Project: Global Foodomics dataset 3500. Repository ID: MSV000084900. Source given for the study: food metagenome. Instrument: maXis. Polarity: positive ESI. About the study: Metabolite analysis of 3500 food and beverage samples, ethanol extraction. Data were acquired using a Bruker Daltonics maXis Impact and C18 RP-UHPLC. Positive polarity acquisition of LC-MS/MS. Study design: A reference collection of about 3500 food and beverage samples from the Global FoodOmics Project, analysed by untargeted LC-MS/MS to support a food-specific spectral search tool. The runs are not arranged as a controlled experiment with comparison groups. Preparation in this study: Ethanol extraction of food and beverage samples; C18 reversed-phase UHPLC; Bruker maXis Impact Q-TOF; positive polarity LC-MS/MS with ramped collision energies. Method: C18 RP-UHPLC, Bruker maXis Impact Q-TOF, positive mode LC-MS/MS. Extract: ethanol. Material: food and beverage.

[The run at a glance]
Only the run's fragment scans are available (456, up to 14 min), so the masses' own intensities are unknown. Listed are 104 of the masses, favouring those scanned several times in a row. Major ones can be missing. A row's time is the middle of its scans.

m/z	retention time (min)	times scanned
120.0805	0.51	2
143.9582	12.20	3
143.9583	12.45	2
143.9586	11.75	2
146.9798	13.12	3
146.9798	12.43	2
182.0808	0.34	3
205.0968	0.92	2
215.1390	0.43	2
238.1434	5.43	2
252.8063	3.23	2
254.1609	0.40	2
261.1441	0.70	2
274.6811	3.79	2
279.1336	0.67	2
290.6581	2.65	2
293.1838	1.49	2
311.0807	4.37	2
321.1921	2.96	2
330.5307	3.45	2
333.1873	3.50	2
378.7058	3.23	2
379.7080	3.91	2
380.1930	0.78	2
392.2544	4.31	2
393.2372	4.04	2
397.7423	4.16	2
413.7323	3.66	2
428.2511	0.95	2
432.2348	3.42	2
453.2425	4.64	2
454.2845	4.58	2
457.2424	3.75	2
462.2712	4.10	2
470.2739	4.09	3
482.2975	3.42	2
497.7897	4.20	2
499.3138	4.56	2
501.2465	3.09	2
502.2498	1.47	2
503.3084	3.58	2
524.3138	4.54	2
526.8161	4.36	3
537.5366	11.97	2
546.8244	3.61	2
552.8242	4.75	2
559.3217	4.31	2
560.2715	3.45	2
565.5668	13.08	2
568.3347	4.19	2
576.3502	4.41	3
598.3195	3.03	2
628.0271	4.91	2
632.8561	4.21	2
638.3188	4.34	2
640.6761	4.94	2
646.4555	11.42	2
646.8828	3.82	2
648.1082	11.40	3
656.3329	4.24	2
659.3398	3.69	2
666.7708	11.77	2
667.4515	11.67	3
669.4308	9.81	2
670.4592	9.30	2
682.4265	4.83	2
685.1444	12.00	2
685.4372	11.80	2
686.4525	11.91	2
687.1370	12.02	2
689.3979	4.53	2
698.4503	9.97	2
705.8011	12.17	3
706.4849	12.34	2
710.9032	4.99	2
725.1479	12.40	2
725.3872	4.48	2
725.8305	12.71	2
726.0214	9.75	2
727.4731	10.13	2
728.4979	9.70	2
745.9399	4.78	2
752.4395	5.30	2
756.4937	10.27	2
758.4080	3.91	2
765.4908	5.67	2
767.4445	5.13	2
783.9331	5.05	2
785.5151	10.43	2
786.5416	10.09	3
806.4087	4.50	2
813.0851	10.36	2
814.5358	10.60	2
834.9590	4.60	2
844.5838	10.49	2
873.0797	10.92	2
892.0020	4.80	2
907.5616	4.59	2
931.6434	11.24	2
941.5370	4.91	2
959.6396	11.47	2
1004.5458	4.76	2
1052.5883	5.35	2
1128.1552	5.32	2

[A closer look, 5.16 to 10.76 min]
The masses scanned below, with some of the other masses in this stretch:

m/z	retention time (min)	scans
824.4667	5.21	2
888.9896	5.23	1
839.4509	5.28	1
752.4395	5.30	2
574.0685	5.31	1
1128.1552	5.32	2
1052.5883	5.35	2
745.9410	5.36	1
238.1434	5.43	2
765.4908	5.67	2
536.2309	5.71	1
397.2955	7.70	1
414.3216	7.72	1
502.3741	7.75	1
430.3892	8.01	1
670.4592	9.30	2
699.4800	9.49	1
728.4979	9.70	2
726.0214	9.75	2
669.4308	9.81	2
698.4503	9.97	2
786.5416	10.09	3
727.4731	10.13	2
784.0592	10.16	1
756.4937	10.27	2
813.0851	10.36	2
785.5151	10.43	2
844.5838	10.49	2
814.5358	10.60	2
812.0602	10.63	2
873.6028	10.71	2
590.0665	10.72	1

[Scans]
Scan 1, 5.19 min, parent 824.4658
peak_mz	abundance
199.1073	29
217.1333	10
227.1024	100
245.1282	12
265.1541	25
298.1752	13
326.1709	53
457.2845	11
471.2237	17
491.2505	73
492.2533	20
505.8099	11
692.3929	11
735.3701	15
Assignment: Unknown.

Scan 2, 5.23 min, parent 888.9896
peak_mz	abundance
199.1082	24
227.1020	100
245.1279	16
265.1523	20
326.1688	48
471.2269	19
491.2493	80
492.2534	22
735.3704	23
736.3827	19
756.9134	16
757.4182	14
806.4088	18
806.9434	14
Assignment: No confident match or formula.

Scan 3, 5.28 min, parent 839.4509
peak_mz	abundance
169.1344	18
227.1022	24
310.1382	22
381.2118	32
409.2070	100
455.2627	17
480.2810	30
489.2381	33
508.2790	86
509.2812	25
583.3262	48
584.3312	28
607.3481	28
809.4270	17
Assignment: Unknown.

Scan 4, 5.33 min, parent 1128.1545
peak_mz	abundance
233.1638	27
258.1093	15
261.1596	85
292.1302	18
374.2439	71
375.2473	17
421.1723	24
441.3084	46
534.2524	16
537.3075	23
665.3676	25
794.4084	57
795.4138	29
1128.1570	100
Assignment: Unassigned.

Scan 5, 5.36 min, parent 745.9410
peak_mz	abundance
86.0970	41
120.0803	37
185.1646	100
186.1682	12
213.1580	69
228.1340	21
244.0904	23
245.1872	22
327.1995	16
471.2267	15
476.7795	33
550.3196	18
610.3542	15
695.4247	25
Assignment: Low-mass fragments fit 120.0803 C8H10N+, 86.0970 C5H12N+. Commonly read as 120.0803 (phenylalanine immonium), 86.0970 (leucine or isoleucine immonium), though other structures fit.

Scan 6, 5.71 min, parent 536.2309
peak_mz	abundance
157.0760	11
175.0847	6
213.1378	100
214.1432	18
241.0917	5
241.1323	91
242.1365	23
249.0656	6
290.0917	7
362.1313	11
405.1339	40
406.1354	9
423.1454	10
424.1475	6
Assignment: [M+H]+ of C31H29N5O4; a weak lead is Asperlicin, CC(C)CC1NC2N(C1=O)c1ccccc1C2(O)CC1NC(=O)c2ccccc2-n2c1nc1ccccc1c2=O or something close to it.
Peak formulas, by exact mass:
- 157.0760 C10H9N2+
- 213.1378 C14H17N2+
- 241.0917 C9H13N4O4+
- 241.1323 C15H17N2O+
- 249.0656 C15H9N2O2+
- 290.0917 C17H12N3O2+
- 405.1339 C25H17N4O2+

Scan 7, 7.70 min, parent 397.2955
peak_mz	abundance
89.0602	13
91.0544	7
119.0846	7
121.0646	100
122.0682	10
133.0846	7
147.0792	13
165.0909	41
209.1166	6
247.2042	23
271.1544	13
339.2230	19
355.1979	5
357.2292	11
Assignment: Ion C23H41O5+, likely [M+H]+ of C23H40O5; structure open.
Ranked candidates for C23H40O5 [M+H]+:
- 25% CCCCCCC(C)(C)c1ccc(OCCOCCOCCOCCO)cc1
- 19% nonoxynol 4, CCCCCCCCCc1ccc(OCCOCCOCCOCCO)cc1
- 56% not listed
Peak formulas, by exact mass:
- 91.0544 C7H7+
- 119.0846 C9H11+
- 121.0646 C8H9O+
- 147.0792 C10H11O+
- 165.0909 C10H13O2+
- 209.1166 C12H17O3+
- 247.2042 C17H27O+
- 271.1544 C14H23O5+

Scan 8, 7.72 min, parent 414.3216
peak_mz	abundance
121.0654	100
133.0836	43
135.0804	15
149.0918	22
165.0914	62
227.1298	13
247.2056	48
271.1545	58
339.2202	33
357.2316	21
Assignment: Comes out with scan 7, and the two masses fit one molecule, C23H40O5, as [M+H]+ there and [M+NH4]+ here. So this ion is probably C23H44NO5+.

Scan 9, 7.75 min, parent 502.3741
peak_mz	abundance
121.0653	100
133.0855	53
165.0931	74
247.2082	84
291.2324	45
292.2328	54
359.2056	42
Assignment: The ion is C27H52NO7+. This scan alone may not settle the call.

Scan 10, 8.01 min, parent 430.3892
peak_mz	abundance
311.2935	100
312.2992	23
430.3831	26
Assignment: Ion formula probably C25H52NO4+.
Ranked candidates:
- 23% bis(2-hydroxyethyl)-methyl-(2-octadecanoyloxyethyl)azanium, CCCCCCCCCCCCCCCCCC(=O)OCC[N+](C)(CCO)CCO as [M]+
- 7% 2-(2-prop-2-enoxyethoxy)ethyl octadecanoate, C=CCOCCOCCOC(=O)CCCCCCCCCCCCCCCCC as [M+NH4]+
- 70% not listed
Peak formulas, by exact mass:
- 311.2935 C20H39O2+
- 430.3831 precursor

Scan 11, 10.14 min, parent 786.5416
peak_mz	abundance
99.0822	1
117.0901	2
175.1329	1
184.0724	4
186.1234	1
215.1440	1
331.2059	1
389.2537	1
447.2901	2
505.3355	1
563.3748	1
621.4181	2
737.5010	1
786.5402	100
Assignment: Ion formula probably C46H77NO7P+. This scan alone may not settle the call.
Peak formulas, by exact mass:
- 117.0901 C6H13O2+
- 175.1329 C9H19O3+
- 184.0724 C5H15NO4P+
- 331.2059 C24H27O+
- 447.2901 C30H39O3+
- 786.5402 precursor

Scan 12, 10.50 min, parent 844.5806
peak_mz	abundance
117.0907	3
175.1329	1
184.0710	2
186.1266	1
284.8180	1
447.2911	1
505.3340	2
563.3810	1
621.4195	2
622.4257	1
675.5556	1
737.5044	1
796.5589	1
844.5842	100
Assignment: Ion formula probably C47H84NNaO8P+. This ion alone may not settle the call.
Peak formulas, by exact mass:
- 117.0907 C6H13O2+
- 175.1329 C9H19O3+
- 186.1266 C13H16N+
- 796.5589 C46H80NNaO6P+ (loss of CH4O2)
- 844.5842 precursor

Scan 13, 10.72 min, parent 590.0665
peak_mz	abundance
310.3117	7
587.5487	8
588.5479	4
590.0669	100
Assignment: Likely inorganic or metal-containing ion. This scan alone may not settle the call.

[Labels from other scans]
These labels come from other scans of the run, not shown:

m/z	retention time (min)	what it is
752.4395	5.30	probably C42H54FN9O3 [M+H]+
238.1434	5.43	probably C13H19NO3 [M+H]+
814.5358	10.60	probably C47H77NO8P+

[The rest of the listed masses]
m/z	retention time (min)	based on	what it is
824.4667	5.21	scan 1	unassigned
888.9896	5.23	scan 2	unassigned
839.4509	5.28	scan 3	unassigned
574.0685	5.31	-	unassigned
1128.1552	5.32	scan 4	unassigned
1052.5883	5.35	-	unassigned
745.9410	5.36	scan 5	unassigned
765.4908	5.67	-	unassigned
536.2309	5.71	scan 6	tentatively Asperlicin or an isomer, C31H29N5O4 [M+H]+
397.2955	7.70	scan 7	probably C23H40O5 [M+H]+
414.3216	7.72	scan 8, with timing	probably [M+NH4]+ of the molecule that gives 397.2955 (C23H40O5)
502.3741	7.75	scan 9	probably C27H52NO7+
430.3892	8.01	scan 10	tentatively C25H52NO4+
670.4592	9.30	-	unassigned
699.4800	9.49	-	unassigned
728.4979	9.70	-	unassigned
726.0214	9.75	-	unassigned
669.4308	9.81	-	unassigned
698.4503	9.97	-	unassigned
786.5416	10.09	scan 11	tentatively C46H77NO7P+
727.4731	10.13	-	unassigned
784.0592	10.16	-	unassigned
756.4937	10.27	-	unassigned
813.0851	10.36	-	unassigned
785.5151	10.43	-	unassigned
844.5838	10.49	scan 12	tentatively C47H84NNaO8P+
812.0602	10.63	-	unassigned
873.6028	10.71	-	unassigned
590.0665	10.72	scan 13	probably an inorganic or metal-containing ion

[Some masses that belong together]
- At 7.70 min, 2 masses probably come from one molecule, C23H40O5: 397.2955 [M+H]+ and 414.3216 [M+NH4]+.